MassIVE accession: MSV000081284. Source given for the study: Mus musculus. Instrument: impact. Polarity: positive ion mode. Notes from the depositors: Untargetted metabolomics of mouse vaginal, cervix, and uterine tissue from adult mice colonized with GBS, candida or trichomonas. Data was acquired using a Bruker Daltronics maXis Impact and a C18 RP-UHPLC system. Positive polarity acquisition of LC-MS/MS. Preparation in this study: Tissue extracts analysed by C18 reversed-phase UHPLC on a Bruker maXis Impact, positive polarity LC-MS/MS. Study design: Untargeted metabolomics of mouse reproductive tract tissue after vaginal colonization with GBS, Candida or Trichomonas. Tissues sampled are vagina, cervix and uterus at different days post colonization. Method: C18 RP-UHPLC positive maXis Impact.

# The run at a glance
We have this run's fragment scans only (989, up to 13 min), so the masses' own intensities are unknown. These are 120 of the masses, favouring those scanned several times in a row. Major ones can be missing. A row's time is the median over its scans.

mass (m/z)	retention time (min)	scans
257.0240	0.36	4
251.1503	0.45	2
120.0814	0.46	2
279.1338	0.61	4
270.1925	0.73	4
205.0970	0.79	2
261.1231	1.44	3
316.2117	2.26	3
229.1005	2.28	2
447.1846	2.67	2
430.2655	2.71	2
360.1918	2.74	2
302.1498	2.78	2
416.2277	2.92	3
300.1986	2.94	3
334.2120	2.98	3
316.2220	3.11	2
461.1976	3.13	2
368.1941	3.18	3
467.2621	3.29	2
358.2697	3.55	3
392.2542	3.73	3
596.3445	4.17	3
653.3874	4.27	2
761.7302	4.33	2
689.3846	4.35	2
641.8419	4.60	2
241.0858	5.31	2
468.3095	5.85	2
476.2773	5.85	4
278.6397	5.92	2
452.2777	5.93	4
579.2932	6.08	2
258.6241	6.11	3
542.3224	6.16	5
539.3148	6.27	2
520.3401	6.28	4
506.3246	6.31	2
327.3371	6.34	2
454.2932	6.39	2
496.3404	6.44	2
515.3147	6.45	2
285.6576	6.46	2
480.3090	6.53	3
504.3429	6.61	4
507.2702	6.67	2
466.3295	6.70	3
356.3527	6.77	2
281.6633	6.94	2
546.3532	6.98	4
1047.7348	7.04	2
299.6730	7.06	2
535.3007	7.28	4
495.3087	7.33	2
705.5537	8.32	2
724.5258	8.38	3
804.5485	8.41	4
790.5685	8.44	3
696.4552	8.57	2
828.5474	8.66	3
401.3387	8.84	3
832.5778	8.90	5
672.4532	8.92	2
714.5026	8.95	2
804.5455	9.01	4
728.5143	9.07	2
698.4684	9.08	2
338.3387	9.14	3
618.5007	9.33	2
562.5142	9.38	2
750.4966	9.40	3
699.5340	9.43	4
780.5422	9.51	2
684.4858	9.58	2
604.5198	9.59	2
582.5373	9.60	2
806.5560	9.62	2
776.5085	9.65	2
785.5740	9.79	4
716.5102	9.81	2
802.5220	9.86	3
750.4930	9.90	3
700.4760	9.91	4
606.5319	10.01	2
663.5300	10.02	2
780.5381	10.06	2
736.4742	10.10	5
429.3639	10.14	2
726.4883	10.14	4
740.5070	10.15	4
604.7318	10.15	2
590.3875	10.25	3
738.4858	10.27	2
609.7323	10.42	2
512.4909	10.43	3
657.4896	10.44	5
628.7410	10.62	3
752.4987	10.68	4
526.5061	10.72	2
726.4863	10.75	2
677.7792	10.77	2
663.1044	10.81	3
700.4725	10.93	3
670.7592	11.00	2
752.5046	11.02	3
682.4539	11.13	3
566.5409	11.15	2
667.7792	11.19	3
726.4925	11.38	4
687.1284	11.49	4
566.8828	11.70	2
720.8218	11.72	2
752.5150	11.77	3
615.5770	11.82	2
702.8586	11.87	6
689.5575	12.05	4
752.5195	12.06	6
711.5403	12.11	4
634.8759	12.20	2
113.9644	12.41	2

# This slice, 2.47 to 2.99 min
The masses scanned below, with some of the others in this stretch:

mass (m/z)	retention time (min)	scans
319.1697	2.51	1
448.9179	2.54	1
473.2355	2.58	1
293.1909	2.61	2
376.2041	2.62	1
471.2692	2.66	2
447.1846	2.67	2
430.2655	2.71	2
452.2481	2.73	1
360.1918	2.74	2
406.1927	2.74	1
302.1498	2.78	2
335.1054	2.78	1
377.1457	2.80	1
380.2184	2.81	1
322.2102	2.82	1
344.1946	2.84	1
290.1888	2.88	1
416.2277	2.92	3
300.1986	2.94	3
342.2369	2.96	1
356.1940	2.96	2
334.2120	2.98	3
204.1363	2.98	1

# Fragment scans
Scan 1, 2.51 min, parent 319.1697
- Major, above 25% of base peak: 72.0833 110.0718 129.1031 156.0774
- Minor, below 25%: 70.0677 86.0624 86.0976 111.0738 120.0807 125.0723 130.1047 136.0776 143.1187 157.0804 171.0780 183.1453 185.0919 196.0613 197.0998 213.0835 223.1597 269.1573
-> By mass alone: 143.1187 C7H15N2O+, 129.1031 C6H13N2O+, 120.0807 C8H10N+, 110.0718 C5H8N3+.

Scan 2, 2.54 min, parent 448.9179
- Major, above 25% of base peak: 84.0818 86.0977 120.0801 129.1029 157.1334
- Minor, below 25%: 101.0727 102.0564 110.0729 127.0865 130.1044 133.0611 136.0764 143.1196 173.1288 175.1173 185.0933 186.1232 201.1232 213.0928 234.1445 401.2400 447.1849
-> By mass alone: 136.0764 C8H10NO+, 129.1029 C6H13N2O+, 84.0818 C5H10N+.

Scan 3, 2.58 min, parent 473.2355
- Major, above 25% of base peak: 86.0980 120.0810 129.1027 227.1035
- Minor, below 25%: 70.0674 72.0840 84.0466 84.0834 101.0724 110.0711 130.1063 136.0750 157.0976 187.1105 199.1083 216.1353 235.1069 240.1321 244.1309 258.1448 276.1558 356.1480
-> By mass alone: 157.0976 C7H13N2O2+, 129.1027 C6H13N2O+, 120.0810 C8H10N+, 110.0711 C5H8N3+.

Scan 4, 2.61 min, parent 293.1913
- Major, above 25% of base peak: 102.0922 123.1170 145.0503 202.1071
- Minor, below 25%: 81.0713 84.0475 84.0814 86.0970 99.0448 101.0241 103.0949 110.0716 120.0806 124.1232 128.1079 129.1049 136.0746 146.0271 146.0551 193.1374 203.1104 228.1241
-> By mass alone: 128.1079 C7H14NO+, 123.1170 C9H15+, 102.0922 C5H12NO+, 86.0970 C5H12N+, 84.0814 C5H10N+.

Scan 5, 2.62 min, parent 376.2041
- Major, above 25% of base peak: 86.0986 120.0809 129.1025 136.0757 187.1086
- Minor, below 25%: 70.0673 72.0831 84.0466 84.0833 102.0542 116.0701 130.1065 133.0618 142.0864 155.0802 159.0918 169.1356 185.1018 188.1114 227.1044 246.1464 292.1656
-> By mass alone: 159.0918 C10H11N2+, 120.0809 C8H10N+.

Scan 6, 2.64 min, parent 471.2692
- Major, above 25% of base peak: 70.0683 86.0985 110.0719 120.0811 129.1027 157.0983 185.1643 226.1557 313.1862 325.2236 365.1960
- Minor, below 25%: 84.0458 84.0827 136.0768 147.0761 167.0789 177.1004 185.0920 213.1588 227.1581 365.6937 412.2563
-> By mass alone: 136.0768 C8H10NO+, 129.1027 C6H13N2O+, 120.0811 C8H10N+.

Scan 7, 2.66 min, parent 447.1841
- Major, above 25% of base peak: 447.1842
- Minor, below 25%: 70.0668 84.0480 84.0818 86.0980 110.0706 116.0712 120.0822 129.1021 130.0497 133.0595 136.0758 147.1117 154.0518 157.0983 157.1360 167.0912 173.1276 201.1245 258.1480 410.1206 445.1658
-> By mass alone: 130.0497 C5H8NO3+, 116.0712 C5H10NO2+, 84.0818 C5H10N+.

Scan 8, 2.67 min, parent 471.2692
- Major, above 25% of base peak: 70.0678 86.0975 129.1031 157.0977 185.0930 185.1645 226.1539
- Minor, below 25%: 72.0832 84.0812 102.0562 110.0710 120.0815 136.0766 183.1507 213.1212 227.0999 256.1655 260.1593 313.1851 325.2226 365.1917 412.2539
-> By mass alone: 157.0977 C7H13N2O2+, 136.0766 C8H10NO+, 129.1031 C6H13N2O+, 120.0815 C8H10N+, 110.0710 C5H8N3+, 84.0812 C5H10N+.

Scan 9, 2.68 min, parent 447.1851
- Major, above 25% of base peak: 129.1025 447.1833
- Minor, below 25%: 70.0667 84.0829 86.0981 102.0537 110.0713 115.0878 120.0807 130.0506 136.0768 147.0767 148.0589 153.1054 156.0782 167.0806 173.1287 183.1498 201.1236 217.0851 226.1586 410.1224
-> By mass alone: 147.0767 C5H11N2O3+, 136.0768 C8H10NO+, 130.0506 C5H8NO3+, 120.0807 C8H10N+, 110.0713 C5H8N3+.

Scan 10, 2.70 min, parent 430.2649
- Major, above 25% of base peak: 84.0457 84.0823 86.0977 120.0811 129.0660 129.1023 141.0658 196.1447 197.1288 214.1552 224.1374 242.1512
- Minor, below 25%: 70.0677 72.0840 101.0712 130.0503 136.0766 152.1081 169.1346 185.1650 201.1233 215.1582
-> C19H36N5O6+; most likely C19H35N5O6 as [M+H]+. No structure assigned.
Fragment ions: m/z 242.1512 C11H20N3O3+ loss of C8H16N2O3 | m/z 214.1552 C10H20N3O2+ | m/z 201.1233 C9H17N2O3+ | m/z 197.1288 C10H17N2O2+ | m/z 196.1447 C10H18N3O+ | m/z 185.1650 C10H21N2O+ | m/z 169.1346 C9H17N2O+ | m/z 152.1081 C9H14NO+ | m/z 141.0658 C6H9N2O2+ | m/z 136.0766 C8H10NO+ | m/z 130.0503 C5H8NO3+ | m/z 129.1023 C6H13N2O+ | m/z 129.0660 C5H9N2O2+ | m/z 120.0811 C8H10N+ | m/z 101.0712 C4H9N2O+ | m/z 86.0977 C5H12N+ | m/z 84.0457 C4H6NO+
Candidates for C19H35N5O6 [M+H]+, with the chance of each: CC(C)CC(NC(=O)C(N)CCC(N)=O)C(=O)NC(CC(C)C)C(=O)NCC(=O)O: 15% | something else: 85%

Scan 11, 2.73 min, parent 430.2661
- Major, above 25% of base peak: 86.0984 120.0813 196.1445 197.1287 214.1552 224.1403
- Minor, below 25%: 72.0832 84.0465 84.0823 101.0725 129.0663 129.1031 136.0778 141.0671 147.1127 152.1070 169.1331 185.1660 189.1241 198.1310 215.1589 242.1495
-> C19H36N5O6+; most likely C19H35N5O6 as [M+H]+. No structure assigned.
Fragment ions: m/z 224.1403 C11H18N3O2+ | m/z 214.1552 C10H20N3O2+ | m/z 197.1287 C10H17N2O2+ | m/z 196.1445 C10H18N3O+ | m/z 189.1241 C8H17N2O3+ | m/z 185.1660 C10H21N2O+ | m/z 152.1070 C9H14NO+ | m/z 147.1127 C6H15N2O2+ | m/z 141.0671 C6H9N2O2+ | m/z 129.1031 C6H13N2O+ | m/z 129.0663 C5H9N2O2+ | m/z 120.0813 C8H10N+
Candidates for C19H35N5O6 [M+H]+, with the chance of each: CC(C)CC(NC(=O)C(N)CCC(N)=O)C(=O)NC(CC(C)C)C(=O)NCC(=O)O: 15% | something else: 85%

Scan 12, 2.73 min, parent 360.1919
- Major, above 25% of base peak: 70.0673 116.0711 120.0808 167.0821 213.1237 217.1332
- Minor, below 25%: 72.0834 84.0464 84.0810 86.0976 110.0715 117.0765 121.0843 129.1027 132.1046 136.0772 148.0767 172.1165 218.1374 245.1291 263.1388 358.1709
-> Tentatively Pro-Phe-Pro, O=C(NC(Cc1ccccc1)C(=O)N1CCCC1C(=O)O)C1CCCN1 or a related isomer (C19H25N3O4, [M+H]+). Likely class: Polypeptides.
Fragment ions: m/z 263.1388 C14H19N2O3+ loss of C5H7NO | m/z 245.1291 C14H17N2O2+ loss of C5H9NO2 | m/z 213.1237 C10H17N2O3+ loss of C9H9NO | m/z 167.0821 C8H11N2O2+ loss of C11H15NO2 | m/z 148.0767 C9H10NO+ | m/z 129.1027 C6H13N2O+ | m/z 120.0808 C8H10N+ | m/z 116.0711 C5H10NO2+ | m/z 110.0715 C5H8N3+ | m/z 86.0976 C5H12N+ | m/z 84.0810 C5H10N+

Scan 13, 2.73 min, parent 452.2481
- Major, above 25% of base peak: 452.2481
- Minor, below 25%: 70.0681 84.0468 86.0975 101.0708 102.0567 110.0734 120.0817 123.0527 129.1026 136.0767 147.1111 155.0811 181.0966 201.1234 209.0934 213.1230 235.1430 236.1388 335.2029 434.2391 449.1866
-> Elutes with scan 10, and the two masses fit one molecule, C19H35N5O6, as [M+H]+ there and [M+Na]+ here. That would make the ion C19H35N5NaO6+.
Fragment ions: m/z 452.2481 C19H35N5NaO6+ precursor | m/z 434.2391 C19H33N5NaO5+ loss of H2O | m/z 235.1430 C11H20N2NaO2+ | m/z 213.1230 C8H15N5O2+• | m/z 201.1234 C9H17N2O3+ | m/z 181.0966 C7H11N5O+• | m/z 136.0767 C8H10NO+ | m/z 129.1026 C6H13N2O+ | m/z 120.0817 C8H10N+ | m/z 101.0708 C4H9N2O+ | m/z 86.0975 C5H12N+

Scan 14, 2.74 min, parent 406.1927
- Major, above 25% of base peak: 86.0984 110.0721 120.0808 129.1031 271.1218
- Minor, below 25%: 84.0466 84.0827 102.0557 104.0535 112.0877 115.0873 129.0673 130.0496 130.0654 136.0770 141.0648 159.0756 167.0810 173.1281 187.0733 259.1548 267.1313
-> By mass alone: 130.0654 C9H8N+, 130.0496 C5H8NO3+, 129.1031 C6H13N2O+, 120.0808 C8H10N+, 115.0873 C5H11N2O+, 102.0557 C4H8NO2+.

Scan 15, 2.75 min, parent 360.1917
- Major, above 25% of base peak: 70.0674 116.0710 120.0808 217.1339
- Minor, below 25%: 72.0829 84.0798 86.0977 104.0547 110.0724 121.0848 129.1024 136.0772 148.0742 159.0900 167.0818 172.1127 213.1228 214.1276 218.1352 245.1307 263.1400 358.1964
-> [M+H]+ of C19H25N3O4; probably Phe-Pro-Pro, NC(Cc1ccccc1)C(=O)N1CCCC1C(=O)N1CCCC1C(=O)O or a near isomer. Likely class: Polypeptides.
Fragment ions: m/z 263.1400 C14H19N2O3+ loss of C5H7NO | m/z 217.1339 C13H17N2O+ loss of C6H9NO3 | m/z 167.0818 C8H11N2O2+ loss of C11H15NO2 | m/z 129.1024 C6H13N2O+ | m/z 120.0808 C8H10N+ | m/z 116.0710 C5H10NO2+ | m/z 110.0724 C5H8N3+ | m/z 86.0977 C5H12N+

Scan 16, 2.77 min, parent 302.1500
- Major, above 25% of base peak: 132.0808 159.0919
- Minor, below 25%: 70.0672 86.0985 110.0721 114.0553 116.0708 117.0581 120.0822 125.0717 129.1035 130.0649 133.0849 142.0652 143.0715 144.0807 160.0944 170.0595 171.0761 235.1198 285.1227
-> [M+H]+ of C16H19N3O3; probably trp-pro, NC(Cc1c[nH]c2ccccc12)C(=O)N1CCCC1C(=O)O or a near isomer. Likely class: Carboxylic acids and derivatives.
Fragment ions: m/z 159.0919 C10H11N2+ loss of C6H9NO3 | m/z 144.0807 C10H10N+ loss of C6H10N2O3 | m/z 142.0652 C10H8N+ loss of C6H12N2O3 | m/z 132.0808 C9H10N+ loss of C7H10N2O3 | m/z 130.0649 C9H8N+ loss of C7H12N2O3 | m/z 116.0708 C5H10NO2+ loss of C11H10N2O | m/z 114.0553 C5H8NO2+ loss of C11H12N2O

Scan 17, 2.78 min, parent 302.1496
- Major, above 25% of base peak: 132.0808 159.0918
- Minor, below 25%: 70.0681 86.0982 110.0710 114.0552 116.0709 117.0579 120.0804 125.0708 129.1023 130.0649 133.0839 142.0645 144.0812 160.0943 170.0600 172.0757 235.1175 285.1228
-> Formula C16H19N3O3, ion [M+H]+. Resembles trp-pro (NC(Cc1c[nH]c2ccccc12)C(=O)N1CCCC1C(=O)O) but not peak for peak; possibly an isomer. (Organic acids and derivatives > Carboxylic acids and derivatives).
Fragment ions: m/z 170.0600 C11H8NO+ loss of C5H12N2O2 | m/z 159.0918 C10H11N2+ loss of C6H9NO3 | m/z 144.0812 C10H10N+ loss of C6H10N2O3 | m/z 132.0808 C9H10N+ loss of C7H10N2O3

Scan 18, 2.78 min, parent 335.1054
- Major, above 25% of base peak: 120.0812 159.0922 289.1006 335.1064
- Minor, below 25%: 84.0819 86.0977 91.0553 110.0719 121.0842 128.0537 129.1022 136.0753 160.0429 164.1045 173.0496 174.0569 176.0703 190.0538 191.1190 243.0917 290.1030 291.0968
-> C16H19N2O4S+; most likely C16H18N2O4S as [M+H]+. No structure assigned.
Fragment ions: m/z 335.1064 C16H19N2O4S+ precursor | m/z 289.1006 C15H17N2O2S+ loss of CH2O2 | m/z 191.1190 C11H15N2O+ loss of C5H4O3S | m/z 190.0538 C7H12NO3S+ loss of C9H7NO | m/z 160.0429 C6H10NO2S+ loss of C10H9NO2 | m/z 159.0922 C10H11N2+ loss of C6H8O4S | m/z 136.0753 C8H10NO+ loss of C8H9NO3S | m/z 129.1022 C6H13N2O+ | m/z 128.0537 C6H10NS+ | m/z 120.0812 C8H10N+ | m/z 91.0553 C7H7+ | m/z 86.0977 C5H12N+ | m/z 84.0819 C5H10N+
Candidates for C16H18N2O4S [M+H]+, with the chance of each: Penicillin G, CC1(C)SC2C(NC(=O)Cc3ccccc3)C(=O)N2C1C(=O)O: 9% | benzylpenillic acid, CC1(C)SC2C(C(=O)O)N=C(Cc3ccccc3)N2C1C(=O)O: 6% | something else: 85%

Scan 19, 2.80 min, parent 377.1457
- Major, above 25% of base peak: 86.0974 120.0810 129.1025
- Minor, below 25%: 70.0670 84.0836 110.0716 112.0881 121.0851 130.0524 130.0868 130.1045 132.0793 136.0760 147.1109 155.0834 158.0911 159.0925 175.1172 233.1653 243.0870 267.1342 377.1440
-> [M+H]+ of C17H20N4O6, probably Riboflavin, Cc1cc2nc3c(=O)[nH]c(=O)nc-3n(CC(O)C(O)C(O)CO)c2cc1C. Likely class: Pteridines and derivatives. A better scan would help confirm this.
Fragment ions: m/z 377.1440 C17H21N4O6+ precursor | m/z 267.1342 C13H19N2O4+ loss of C4H2N2O2 | m/z 243.0870 C11H15O6+ loss of C6H6N4 | m/z 233.1653 C14H21N2O+ loss of C3N2O5 | m/z 159.0925 C10H11N2+ | m/z 136.0760 C8H10NO+ | m/z 130.0868 C6H12NO2+ | m/z 129.1025 C6H13N2O+ | m/z 120.0810 C8H10N+ | m/z 110.0716 C5H8N3+ | m/z 86.0974 C5H12N+
Candidates for C17H20N4O6 [M+H]+, with the chance of each: Riboflavin, Cc1cc2nc3c(=O)[nH]c(=O)nc-3n(CC(O)C(O)C(O)CO)c2cc1C: 86% | something else: 14%

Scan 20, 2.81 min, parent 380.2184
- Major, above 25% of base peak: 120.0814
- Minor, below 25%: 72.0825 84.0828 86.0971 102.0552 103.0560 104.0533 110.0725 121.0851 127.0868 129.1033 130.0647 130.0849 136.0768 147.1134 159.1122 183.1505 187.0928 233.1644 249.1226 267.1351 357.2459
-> Tentatively Leu-Phe-Thr, CC(C)CC(N)C(=O)NC(Cc1ccccc1)C(=O)NC(C(=O)O)C(C)O or a related isomer (C19H29N3O5, [M+H]+).
Fragment ions: m/z 267.1351 C13H19N2O4+ loss of C6H11NO | m/z 147.1134 C6H15N2O2+ | m/z 136.0768 C8H10NO+ | m/z 129.1033 C6H13N2O+ | m/z 120.0814 C8H10N+ | m/z 110.0725 C5H8N3+ | m/z 86.0971 C5H12N+
Candidates for C19H29N3O5 [M+H]+, with the chance of each: Leu-Phe-Thr, CC(C)CC(N)C(=O)NC(Cc1ccccc1)C(=O)NC(C(=O)O)C(C)O: 14% | Leu-Thr-Phe, CC(C)CC(N)C(=O)NC(C(=O)NC(Cc1ccccc1)C(=O)O)C(C)O: 4% | Ile-Phe-Thr, CCC(C)C(N)C(=O)NC(Cc1ccccc1)C(=O)NC(C(=O)O)C(C)O: 3% | something else: 79%

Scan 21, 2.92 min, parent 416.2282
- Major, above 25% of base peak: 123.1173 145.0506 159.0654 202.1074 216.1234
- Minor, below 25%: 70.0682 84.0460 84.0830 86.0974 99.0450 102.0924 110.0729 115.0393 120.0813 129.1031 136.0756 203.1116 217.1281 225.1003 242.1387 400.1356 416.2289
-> C20H34NO8+; most likely C20H33NO8 as [M+H]+. No structure assigned.
Fragment ions: m/z 416.2289 C20H34NO8+ precursor | m/z 242.1387 C12H20NO4+ loss of C8H14O4 | m/z 216.1234 C10H18NO4+ | m/z 202.1074 C9H16NO4+ | m/z 159.0654 C7H11O4+ | m/z 145.0506 C6H9O4+ | m/z 136.0756 C8H10NO+ | m/z 123.1173 C9H15+ | m/z 120.0813 C8H10N+ | m/z 115.0393 C5H7O3+ | m/z 102.0924 C5H12NO+ | m/z 99.0450 C5H7O2+ | m/z 86.0974 C5H12N+
Candidates for C20H33NO8 [M+H]+, with the chance of each: COC(=O)CCC(=O)OC1CC(C)(C)N(CCOC(=O)CCC(=O)O)C(C)(C)C1 (in silico): 21% | something else: 79%

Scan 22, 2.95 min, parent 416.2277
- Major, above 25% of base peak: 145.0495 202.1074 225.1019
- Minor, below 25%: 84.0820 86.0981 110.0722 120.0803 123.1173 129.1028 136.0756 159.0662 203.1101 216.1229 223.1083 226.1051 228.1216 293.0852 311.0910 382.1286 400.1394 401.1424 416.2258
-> C20H34NO8+; most likely C20H33NO8 as [M+H]+. No structure assigned. A better scan would help confirm this.
Fragment ions: m/z 416.2258 C20H34NO8+ precursor | m/z 216.1229 C10H18NO4+ | m/z 202.1074 C9H16NO4+ | m/z 159.0662 C7H11O4+ | m/z 145.0495 C6H9O4+ | m/z 136.0756 C8H10NO+ | m/z 123.1173 C9H15+ | m/z 120.0803 C8H10N+ | m/z 84.0820 C5H10N+

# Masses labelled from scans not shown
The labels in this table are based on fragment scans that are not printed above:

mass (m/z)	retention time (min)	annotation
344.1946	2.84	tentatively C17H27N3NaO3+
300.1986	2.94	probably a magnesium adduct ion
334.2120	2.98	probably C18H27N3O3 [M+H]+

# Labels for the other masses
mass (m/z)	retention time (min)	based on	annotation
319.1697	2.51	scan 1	no label
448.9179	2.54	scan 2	no label
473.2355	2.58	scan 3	no label
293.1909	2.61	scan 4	no label
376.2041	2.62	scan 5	no label
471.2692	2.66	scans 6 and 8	no label
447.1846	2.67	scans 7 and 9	no label
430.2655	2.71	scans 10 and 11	probably C19H35N5O6 [M+H]+
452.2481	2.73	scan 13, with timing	probably [M+Na]+ of the molecule that gives 430.2655 (C19H35N5O6)
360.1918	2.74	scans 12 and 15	likely Phe-Pro-Pro or an isomer, C19H25N3O4 [M+H]+
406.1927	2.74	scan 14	no label
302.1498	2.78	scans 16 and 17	likely trp-pro or an isomer, C16H19N3O3 [M+H]+
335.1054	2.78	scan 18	probably C16H18N2O4S [M+H]+
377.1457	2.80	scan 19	likely Riboflavin, C17H20N4O6 [M+H]+
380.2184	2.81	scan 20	tentatively Leu-Phe-Thr or an isomer, C19H29N3O5 [M+H]+
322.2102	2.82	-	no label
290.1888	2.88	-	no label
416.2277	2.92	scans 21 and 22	probably C20H33NO8 [M+H]+
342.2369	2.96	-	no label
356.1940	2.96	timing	probably [M+Na]+ of the molecule that gives 334.2120 (C18H27N3O3)
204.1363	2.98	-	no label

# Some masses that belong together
- At 2.71 min, 2 masses probably come from one molecule, C19H35N5O6: 430.2655 [M+H]+ and 452.2481 [M+Na]+.
- At 2.98 min, 2 masses probably come from one molecule, C18H27N3O3: 334.2120 [M+H]+ and 356.1940 [M+Na]+.